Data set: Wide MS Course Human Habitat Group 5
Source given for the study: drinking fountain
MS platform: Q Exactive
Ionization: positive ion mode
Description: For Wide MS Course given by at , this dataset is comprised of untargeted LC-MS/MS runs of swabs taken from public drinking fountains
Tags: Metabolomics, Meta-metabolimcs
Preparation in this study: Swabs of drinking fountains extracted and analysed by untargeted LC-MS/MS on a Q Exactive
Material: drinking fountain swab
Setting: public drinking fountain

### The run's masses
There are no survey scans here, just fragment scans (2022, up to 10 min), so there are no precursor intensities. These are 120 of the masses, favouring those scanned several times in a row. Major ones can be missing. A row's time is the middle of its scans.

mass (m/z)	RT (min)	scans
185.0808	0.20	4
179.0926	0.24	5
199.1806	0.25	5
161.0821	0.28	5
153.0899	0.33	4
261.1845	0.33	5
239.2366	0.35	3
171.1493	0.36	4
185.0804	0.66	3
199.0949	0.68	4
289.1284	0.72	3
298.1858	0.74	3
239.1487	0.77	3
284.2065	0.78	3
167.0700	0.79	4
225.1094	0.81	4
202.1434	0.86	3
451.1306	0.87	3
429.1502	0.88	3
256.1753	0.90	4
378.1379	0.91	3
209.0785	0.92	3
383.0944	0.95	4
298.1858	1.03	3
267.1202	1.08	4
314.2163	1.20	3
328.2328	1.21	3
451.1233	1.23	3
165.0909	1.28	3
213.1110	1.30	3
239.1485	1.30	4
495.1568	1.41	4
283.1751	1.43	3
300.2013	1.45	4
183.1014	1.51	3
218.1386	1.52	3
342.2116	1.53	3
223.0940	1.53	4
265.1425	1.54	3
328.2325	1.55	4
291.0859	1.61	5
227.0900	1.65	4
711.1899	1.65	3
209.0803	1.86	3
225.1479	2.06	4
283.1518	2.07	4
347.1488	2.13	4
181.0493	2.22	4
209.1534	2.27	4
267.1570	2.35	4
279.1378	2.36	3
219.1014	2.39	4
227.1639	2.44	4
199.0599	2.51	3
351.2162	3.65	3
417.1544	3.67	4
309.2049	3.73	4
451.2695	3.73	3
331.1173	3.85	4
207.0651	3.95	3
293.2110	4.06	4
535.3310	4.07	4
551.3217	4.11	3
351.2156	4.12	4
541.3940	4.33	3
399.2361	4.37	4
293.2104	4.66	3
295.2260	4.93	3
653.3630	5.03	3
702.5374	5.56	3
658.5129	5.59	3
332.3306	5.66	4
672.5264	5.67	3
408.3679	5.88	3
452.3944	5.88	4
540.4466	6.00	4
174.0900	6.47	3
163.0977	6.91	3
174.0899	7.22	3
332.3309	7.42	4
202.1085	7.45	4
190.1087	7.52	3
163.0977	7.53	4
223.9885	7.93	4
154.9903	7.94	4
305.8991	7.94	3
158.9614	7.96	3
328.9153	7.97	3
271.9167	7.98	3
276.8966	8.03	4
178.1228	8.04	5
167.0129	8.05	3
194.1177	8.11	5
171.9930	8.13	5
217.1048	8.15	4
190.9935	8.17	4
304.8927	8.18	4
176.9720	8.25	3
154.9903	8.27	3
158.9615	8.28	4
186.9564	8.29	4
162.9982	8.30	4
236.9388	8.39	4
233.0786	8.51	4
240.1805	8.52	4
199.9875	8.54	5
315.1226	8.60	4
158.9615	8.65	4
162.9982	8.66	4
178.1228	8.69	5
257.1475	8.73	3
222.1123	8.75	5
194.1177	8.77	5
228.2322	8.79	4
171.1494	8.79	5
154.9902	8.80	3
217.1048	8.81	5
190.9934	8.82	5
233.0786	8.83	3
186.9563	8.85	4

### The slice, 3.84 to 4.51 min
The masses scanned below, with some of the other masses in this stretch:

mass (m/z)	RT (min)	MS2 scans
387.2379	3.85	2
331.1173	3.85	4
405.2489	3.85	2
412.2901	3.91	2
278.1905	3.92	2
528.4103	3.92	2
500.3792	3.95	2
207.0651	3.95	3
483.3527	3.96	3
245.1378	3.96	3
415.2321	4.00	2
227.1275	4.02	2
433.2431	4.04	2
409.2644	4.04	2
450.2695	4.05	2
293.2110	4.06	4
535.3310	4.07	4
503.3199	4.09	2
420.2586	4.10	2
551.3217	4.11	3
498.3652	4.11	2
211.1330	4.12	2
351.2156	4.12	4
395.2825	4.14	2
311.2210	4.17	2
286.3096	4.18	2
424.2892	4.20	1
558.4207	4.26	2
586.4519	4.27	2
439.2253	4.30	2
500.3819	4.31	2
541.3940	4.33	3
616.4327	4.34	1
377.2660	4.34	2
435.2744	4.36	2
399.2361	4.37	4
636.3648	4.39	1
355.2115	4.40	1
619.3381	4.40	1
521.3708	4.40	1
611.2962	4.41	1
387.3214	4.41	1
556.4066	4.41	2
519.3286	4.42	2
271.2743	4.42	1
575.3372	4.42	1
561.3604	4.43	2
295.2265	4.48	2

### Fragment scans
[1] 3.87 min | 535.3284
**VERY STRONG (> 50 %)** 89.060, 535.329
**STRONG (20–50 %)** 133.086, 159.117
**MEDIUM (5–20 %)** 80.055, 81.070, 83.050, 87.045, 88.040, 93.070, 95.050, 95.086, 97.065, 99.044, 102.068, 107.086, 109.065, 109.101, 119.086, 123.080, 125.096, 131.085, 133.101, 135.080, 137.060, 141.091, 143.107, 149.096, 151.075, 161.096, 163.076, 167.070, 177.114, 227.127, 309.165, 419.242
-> Low-mass fragments fit 159.117 C12H15+, 149.096 C10H13O+, 143.107 C8H15O2+, 141.091 C8H13O2+, 131.085 C10H11+, 125.096 C8H13O+, 123.080 C8H11O+, 119.086 C9H11+, 109.101 C8H13+, 109.065 C7H9O+, 107.086 C8H11+, 99.044 C5H7O2+, 97.065 C6H9O+, 95.086 C7H11+, 95.050 C6H7O+, 93.070 C7H9+, 89.060 C4H9O2+, 88.040 C3H6NO2+, 87.045 C4H7O2+, 83.050 C5H7O+, 81.070 C6H9+.

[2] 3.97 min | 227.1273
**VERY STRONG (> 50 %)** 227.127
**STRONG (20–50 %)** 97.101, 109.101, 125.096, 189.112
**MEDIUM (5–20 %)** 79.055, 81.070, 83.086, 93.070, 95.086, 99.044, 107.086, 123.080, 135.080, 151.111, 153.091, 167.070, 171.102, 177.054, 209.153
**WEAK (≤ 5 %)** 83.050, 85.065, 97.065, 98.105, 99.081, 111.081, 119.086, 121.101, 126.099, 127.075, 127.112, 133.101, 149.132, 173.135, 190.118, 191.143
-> Composition C12H19O4+; not identified further. Possibly formed in the source. (p = 0.99).
Annotated peaks: 79.055: C6H7+; 81.070: C6H9+; 83.050: C5H7O+; 83.086: C6H11+; 85.065: C5H9O+; 93.070: C7H9+; 95.086: C7H11+; 97.065: C6H9O+; 97.101: C7H13+; 99.044: C5H7O2+; 99.081: C6H11O+; 107.086: C8H11+; 109.101: C8H13+; 111.081: C7H11O+; 119.086: C9H11+; 121.101: C9H13+; 123.080: C8H11O+; 125.096: C8H13O+; 127.075: C7H11O2+; 127.112: C8H15O+; 135.080: C9H11O+ (C3H8O3 lost); 149.132: C11H17+ (CH2O4 lost); 151.111: C10H15O+ (C2H4O3 lost); 153.091: C9H13O2+ (C3H6O2 lost); 167.070: C9H11O3+ (C3H8O lost); 171.102: C9H15O3+ (C3H4O lost); 189.112: C9H17O4+ (C3H2 lost); 227.127: precursor

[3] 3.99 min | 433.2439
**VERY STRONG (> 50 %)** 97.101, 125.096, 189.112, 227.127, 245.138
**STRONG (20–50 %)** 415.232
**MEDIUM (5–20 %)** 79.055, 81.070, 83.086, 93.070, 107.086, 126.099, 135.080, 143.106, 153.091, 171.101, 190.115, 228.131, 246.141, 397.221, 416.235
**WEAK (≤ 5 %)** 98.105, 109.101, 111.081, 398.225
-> Ion formula probably C21H37O9+.
Annotated peaks: 79.055: C6H7+; 81.070: C6H9+; 83.086: C6H11+; 93.070: C7H9+; 97.101: C7H13+; 107.086: C8H11+; 109.101: C8H13+; 125.096: C8H13O+; 135.080: C9H11O+; 143.106: C8H15O2+; 153.091: C9H13O2+; 171.101: C9H15O3+; 189.112: C9H17O4+; 227.127: C12H19O4+; 245.138: C12H21O5+; 397.221: C21H33O7+ (2 H2O lost); 415.232: C21H35O8+ (H2O lost)

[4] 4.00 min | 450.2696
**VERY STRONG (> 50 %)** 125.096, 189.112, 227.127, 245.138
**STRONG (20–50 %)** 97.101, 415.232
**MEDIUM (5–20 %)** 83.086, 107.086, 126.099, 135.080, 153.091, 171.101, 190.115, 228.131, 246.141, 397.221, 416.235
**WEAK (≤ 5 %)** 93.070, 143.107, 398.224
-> Ion formula probably C21H40NO9+.
Annotated peaks: 83.086: C6H11+; 97.101: C7H13+; 107.086: C8H11+; 125.096: C8H13O+; 135.080: C9H11O+; 153.091: C9H13O2+; 171.101: C9H15O3+; 189.112: C9H17O4+; 227.127: C12H19O4+; 245.138: C12H21O5+; 397.221: C21H33O7+ (2 H2O + NH3 lost); 415.232: C21H35O8+ (H2O + NH3 lost)

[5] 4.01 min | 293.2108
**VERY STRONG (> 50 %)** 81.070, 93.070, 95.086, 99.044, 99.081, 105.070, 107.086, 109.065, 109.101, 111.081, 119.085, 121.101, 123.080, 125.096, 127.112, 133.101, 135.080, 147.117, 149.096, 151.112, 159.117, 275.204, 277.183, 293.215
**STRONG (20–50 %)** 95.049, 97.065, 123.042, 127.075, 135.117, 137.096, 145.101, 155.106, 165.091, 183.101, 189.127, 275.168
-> Composition C18H29O3+; not identified further. (p = 1.00).
Annotated peaks: 81.070: C6H9+; 93.070: C7H9+; 95.049: C6H7O+; 95.086: C7H11+; 97.065: C6H9O+; 99.044: C5H7O2+; 99.081: C6H11O+; 105.070: C8H9+; 107.086: C8H11+; 109.065: C7H9O+; 109.101: C8H13+; 111.081: C7H11O+; 119.085: C9H11+; 121.101: C9H13+; 123.080: C8H11O+; 125.096: C8H13O+; 127.075: C7H11O2+; 127.112: C8H15O+; 135.080: C9H11O+; 135.117: C10H15+; 137.096: C9H13O+; 145.101: C11H13+; 147.117: C11H15+; 149.096: C10H13O+; 151.112: C10H15O+; 155.106: C9H15O2+; 159.117: C12H15+; 165.091: C10H13O2+; 183.101: C10H15O3+; 189.127: C13H17O+

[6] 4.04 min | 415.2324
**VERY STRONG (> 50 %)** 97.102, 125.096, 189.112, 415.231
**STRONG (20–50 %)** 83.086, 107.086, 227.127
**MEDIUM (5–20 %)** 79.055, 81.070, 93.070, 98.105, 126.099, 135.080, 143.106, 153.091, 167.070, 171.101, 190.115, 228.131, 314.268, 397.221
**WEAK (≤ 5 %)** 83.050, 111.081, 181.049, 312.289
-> Composition C21H35O8+; not identified further. (p = 0.94).
Annotated peaks: 79.055: C6H7+; 81.070: C6H9+; 83.086: C6H11+; 93.070: C7H9+; 97.102: C7H13+; 107.086: C8H11+; 125.096: C8H13O+; 135.080: C9H11O+; 143.106: C8H15O2+; 153.091: C9H13O2+; 167.070: C9H11O3+; 171.101: C9H15O3+; 181.049: C9H9O4+; 189.112: C9H17O4+; 227.127: C12H19O4+; 397.221: C21H33O7+ (H2O lost); 415.231: precursor

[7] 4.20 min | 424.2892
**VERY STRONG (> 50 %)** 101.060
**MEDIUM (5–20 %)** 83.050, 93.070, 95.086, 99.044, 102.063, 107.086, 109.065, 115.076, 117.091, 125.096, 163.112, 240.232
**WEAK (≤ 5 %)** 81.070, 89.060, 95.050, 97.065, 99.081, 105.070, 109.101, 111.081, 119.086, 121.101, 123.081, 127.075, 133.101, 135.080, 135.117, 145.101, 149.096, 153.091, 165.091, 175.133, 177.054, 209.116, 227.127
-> Formula candidates: C20H42NO8+, score 0.64; C24H42NO3S+, score 0.12. The first would be C20H38O8 as [M+NH4]+. Assuming C20H42NO8+: fragment formulas: 240.232 C15H30NO+, 227.127 C12H19O4+, 163.112 C11H15O+, 153.091 C9H13O2+, 149.096 C10H13O+, 135.080 C9H11O+, 125.096 C8H13O+, 123.081 C8H11O+, 119.086 C9H11+, 117.091 C6H13O2+, 115.076 C6H11O2+, 109.101 C8H13+, 109.065 C7H9O+, 107.086 C8H11+, 101.060 C5H9O2+, 99.044 C5H7O2+, 97.065 C6H9O+, 95.086 C7H11+, 95.050 C6H7O+, 93.070 C7H9+, 89.060 C4H9O2+, 83.050 C5H7O+, 81.070 C6H9+.

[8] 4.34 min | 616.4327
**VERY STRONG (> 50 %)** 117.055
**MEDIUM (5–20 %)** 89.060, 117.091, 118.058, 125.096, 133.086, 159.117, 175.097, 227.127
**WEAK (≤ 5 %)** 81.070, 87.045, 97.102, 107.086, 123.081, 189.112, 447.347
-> Low-mass fragments fit 159.117 C12H15+, 125.096 C8H13O+, 117.091 C6H13O2+, 117.055 C5H9O3+, 89.060 C4H9O2+. Formula candidates: C33H63NO7P+, score 0.49.

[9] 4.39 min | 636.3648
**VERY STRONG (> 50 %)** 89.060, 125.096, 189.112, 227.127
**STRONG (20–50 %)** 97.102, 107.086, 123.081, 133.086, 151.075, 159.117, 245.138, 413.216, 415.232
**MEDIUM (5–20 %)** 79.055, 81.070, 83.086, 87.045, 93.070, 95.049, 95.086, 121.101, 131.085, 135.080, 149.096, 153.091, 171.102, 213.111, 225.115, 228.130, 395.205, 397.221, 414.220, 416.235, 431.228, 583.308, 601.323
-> Low-mass fragments fit 171.102 C9H15O3+, 159.117 C12H15+, 149.096 C10H13O+, 135.080 C9H11O+, 131.085 C10H11+, 125.096 C8H13O+, 123.081 C8H11O+, 121.101 C9H13+, 107.086 C8H11+, 97.102 C7H13+, 95.086 C7H11+, 95.049 C6H7O+, 93.070 C7H9+, 89.060 C4H9O2+, 87.045 C4H7O2+, 83.086 C6H11+, 81.070 C6H9+, 79.055 C6H7+. Formula candidates: C34H55NO8P+, score 0.40.

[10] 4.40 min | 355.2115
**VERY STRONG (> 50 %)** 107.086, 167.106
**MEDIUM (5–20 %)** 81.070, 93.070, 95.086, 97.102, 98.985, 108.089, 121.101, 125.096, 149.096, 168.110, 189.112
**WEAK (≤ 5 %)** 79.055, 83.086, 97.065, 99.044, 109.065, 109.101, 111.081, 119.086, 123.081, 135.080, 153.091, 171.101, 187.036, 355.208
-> Likely formula C19H30O6 ([M+H]+, ion C19H31O6+). (p = 0.87).
Annotated peaks: 81.070: C6H9+; 93.070: C7H9+; 95.086: C7H11+; 97.102: C7H13+; 107.086: C8H11+; 109.101: C8H13+; 121.101: C9H13+; 125.096: C8H13O+; 149.096: C10H13O+; 167.106: C10H15O2+; 189.112: C9H17O4+; 355.208: precursor

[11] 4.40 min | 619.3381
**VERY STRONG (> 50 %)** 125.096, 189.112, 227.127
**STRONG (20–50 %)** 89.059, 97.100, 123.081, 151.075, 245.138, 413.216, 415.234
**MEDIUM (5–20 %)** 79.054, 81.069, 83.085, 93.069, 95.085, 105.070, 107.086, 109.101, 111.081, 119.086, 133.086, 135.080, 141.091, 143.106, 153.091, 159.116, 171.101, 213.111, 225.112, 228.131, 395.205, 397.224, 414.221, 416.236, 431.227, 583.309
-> Low-mass fragments fit 159.116 C12H15+, 141.091 C8H13O2+, 125.096 C8H13O+, 123.081 C8H11O+, 119.086 C9H11+, 111.081 C7H11O+, 109.101 C8H13+, 107.086 C8H11+, 105.070 C8H9+, 95.085 C7H11+, 93.069 C7H9+, 89.059 C4H9O2+, 83.085 C6H11+, 81.069 C6H9+, 79.054 C6H7+.

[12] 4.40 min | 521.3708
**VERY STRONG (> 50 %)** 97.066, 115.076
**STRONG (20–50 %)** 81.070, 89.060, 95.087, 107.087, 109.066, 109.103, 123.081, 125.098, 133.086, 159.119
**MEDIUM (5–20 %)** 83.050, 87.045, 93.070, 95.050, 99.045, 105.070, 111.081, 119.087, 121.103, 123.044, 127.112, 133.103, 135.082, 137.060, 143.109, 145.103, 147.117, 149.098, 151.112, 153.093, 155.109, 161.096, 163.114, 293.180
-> Low-mass fragments fit 151.112 C10H15O+, 147.117 C11H15+, 127.112 C8H15O+, 123.081 C8H11O+, 115.076 C6H11O2+, 111.081 C7H11O+, 105.070 C8H9+, 95.050 C6H7O+, 93.070 C7H9+, 89.060 C4H9O2+, 83.050 C5H7O+, 81.070 C6H9+.

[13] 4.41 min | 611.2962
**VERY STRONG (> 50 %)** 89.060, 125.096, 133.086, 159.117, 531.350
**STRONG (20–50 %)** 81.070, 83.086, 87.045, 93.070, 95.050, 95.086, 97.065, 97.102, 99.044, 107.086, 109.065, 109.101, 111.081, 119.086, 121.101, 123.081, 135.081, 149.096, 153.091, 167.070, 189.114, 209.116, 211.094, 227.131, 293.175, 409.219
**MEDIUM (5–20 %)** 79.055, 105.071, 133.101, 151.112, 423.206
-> Low-mass fragments fit 159.117 C12H15+, 151.112 C10H15O+, 149.096 C10H13O+, 135.081 C9H11O+, 125.096 C8H13O+, 123.081 C8H11O+, 121.101 C9H13+, 119.086 C9H11+, 111.081 C7H11O+, 109.101 C8H13+, 109.065 C7H9O+, 107.086 C8H11+, 99.044 C5H7O2+, 97.102 C7H13+, 97.065 C6H9O+, 95.086 C7H11+, 95.050 C6H7O+, 93.070 C7H9+, 89.060 C4H9O2+, 87.045 C4H7O2+, 83.086 C6H11+, 81.070 C6H9+, 79.055 C6H7+. Formula candidates: C33H43N2O9+, score 0.17.

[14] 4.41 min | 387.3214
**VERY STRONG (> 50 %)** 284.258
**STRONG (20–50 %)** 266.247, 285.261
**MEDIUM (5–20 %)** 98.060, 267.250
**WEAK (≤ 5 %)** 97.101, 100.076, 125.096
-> Likely formula C21H42N2O4 ([M+H]+, ion C21H43N2O4+). (p = 0.80). Likely class: Carboxylic acids and derivatives.
Annotated peaks: 98.060: C5H8NO+; 266.247: C17H32NO+; 284.258: C17H34NO2+
Chance of each structure for C21H42N2O4 [M+H]+: CCCCCCCCCCCC(O)CC(=O)NCCC[N+](C)(C)CC(=O)[O-] (in silico) 0.07; C[N+](C)(CCCNC(=O)CCCCCCCCCCCCCO)CC(=O)[O-] (in silico) 0.03; other 0.90

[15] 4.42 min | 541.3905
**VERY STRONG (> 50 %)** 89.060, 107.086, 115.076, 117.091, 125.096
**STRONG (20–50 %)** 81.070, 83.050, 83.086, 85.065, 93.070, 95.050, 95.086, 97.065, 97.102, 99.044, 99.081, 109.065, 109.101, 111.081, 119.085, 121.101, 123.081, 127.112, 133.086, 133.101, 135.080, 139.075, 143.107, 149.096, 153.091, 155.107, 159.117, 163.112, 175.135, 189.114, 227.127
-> Low-mass fragments fit 163.112 C11H15O+, 159.117 C12H15+, 155.107 C9H15O2+, 149.096 C10H13O+, 143.107 C8H15O2+, 135.080 C9H11O+, 127.112 C8H15O+, 125.096 C8H13O+, 123.081 C8H11O+, 121.101 C9H13+, 119.085 C9H11+, 117.091 C6H13O2+, 115.076 C6H11O2+, 111.081 C7H11O+, 109.101 C8H13+, 109.065 C7H9O+, 107.086 C8H11+, 99.081 C6H11O+, 99.044 C5H7O2+, 97.102 C7H13+, 97.065 C6H9O+, 95.086 C7H11+, 95.050 C6H7O+, 93.070 C7H9+, 89.060 C4H9O2+, 85.065 C5H9O+, 83.086 C6H11+, 83.050 C5H7O+, 81.070 C6H9+.

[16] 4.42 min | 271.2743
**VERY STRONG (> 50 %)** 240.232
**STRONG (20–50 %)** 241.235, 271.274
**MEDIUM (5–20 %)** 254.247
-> [M+H]+ of C16H34N2O; a weak lead is N-[3-(methylamino)propyl]dodecanamide, CCCCCCCCCCCC(=O)NCCCNC or something close to it. (p = 0.66).
Annotated peaks: 240.232: C15H30NO+ (CH5N lost); 254.247: C16H32NO+ (NH3 lost); 271.274: precursor

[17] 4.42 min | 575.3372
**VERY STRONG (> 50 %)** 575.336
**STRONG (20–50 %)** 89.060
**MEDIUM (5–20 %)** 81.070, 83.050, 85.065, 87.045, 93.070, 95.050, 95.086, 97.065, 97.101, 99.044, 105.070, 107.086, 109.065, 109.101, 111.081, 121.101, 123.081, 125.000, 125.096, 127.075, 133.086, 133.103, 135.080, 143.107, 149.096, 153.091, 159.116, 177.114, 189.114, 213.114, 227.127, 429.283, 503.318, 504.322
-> Low-mass fragments fit 159.116 C12H15+, 143.107 C8H15O2+, 135.080 C9H11O+, 127.075 C7H11O2+, 125.096 C8H13O+, 123.081 C8H11O+, 121.101 C9H13+, 111.081 C7H11O+, 109.101 C8H13+, 109.065 C7H9O+, 107.086 C8H11+, 105.070 C8H9+, 99.044 C5H7O2+, 97.101 C7H13+, 97.065 C6H9O+, 95.086 C7H11+, 95.050 C6H7O+, 93.070 C7H9+, 89.060 C4H9O2+, 87.045 C4H7O2+, 85.065 C5H9O+, 83.050 C5H7O+, 81.070 C6H9+.

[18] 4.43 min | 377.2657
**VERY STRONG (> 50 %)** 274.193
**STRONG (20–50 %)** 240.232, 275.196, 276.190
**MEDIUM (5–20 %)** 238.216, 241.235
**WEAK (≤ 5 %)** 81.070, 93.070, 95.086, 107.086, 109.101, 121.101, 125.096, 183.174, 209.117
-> Likely formula C23H36O4 ([M+H]+, ion C23H37O4+). (p = 0.81).
Annotated peaks: 95.086: C7H11+; 109.101: C8H13+; 183.174: C12H23O+; 209.117: C12H17O3+; 274.193: C18H26O2+•

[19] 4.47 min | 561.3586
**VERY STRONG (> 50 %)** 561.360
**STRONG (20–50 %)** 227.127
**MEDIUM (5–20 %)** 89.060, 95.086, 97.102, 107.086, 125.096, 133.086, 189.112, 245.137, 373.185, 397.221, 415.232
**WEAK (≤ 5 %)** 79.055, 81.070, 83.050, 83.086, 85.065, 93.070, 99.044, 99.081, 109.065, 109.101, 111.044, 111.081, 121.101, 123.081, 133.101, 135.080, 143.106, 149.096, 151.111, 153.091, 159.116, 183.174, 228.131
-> Likely formula C27H54O10 ([M+Na]+, ion C27H54NaO10+). This ion alone may not settle the call. (p = 0.86).
Annotated peaks: 79.055: C6H7+; 81.070: C6H9+; 83.050: C5H7O+; 83.086: C6H11+; 85.065: C5H9O+; 89.060: C4H9O2+; 93.070: C7H9+; 95.086: C7H11+; 97.102: C7H13+; 99.044: C5H7O2+; 99.081: C6H11O+; 107.086: C8H11+; 109.065: C7H9O+; 109.101: C8H13+; 111.044: C6H7O2+; 111.081: C7H11O+; 121.101: C9H13+; 123.081: C8H11O+; 125.096: C8H13O+; 135.080: C9H11O+; 143.106: C8H15O2+; 149.096: C10H13O+; 151.111: C10H15O+; 153.091: C9H13O2+; 159.116: C12H15+; 183.174: C12H23O+; 189.112: C9H17O4+; 227.127: C12H19O4+; 245.137: C12H21O5+; 373.185: C16H30NaO8+; 561.360: precursor

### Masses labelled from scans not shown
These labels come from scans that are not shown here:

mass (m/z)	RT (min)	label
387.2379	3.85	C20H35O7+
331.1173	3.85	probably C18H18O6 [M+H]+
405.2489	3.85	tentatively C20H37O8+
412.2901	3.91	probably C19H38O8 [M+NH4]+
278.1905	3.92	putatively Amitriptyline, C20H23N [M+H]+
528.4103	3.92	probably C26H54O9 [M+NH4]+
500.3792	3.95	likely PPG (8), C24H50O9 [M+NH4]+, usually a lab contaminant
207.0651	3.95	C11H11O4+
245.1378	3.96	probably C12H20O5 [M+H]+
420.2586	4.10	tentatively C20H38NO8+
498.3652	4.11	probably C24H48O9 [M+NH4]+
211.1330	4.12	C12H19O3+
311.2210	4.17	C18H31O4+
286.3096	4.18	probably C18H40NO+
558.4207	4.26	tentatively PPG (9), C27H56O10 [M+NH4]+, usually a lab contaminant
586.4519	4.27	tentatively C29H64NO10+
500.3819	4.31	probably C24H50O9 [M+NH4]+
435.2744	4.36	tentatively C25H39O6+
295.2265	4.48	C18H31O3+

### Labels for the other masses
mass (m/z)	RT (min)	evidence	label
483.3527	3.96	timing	probably [M+H]+ of the molecule that gives 500.3792 (likely PPG (8)), usually a lab contaminant
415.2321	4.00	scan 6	C21H35O8+
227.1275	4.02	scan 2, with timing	probably [M+H-H2O]+ of the molecule that gives 245.1378 (C12H20O5)
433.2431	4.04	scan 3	tentatively C21H37O9+
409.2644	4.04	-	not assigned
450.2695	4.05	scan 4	tentatively C21H40NO9+
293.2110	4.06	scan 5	C18H29O3+
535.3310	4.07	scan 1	not assigned
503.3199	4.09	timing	probably [M+Na]+ of the molecule that gives 498.3652 (C24H48O9)
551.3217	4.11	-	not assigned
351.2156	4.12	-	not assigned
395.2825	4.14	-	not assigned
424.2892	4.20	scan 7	not assigned
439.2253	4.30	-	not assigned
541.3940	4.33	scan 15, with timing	probably [M+H]+ of the molecule that gives 558.4207 (tentatively PPG (9)), usually a lab contaminant
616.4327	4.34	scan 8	not assigned
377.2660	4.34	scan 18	probably C23H36O4 [M+H]+
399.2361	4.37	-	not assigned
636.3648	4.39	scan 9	not assigned
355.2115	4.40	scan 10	probably C19H30O6 [M+H]+
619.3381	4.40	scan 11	not assigned
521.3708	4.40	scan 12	not assigned
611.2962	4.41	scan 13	not assigned
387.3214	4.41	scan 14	probably C21H42N2O4 [M+H]+
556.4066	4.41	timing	probably [M+NH4]+ of the molecule that gives 561.3604 (C27H54O10)
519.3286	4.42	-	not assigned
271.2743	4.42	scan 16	tentatively N-[3-(methylamino)propyl]dodecanamide or an isomer, C16H34N2O [M+H]+, usually a lab contaminant
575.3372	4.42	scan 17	not assigned
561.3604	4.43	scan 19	probably C27H54O10 [M+Na]+

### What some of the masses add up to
- At 3.95 min, 2 masses probably come from one molecule, likely PPG (8) (C24H50O9), usually a lab contaminant: 500.3792 [M+NH4]+ and 483.3527 [M+H]+.
- At 3.96 min, 2 masses probably come from one molecule, C12H20O5: 245.1378 [M+H]+ and 227.1275 [M+H-H2O]+.
- At 4.11 min, 2 masses probably come from one molecule, C24H48O9: 498.3652 [M+NH4]+ and 503.3199 [M+Na]+.
- At 4.26 min, 2 masses probably come from one molecule, tentatively PPG (9) (C27H56O10), usually a lab contaminant: 558.4207 [M+NH4]+ and 541.3940 [M+H]+.
- At 4.43 min, 2 masses probably come from one molecule, C27H54O10: 561.3604 [M+Na]+ and 556.4066 [M+NH4]+.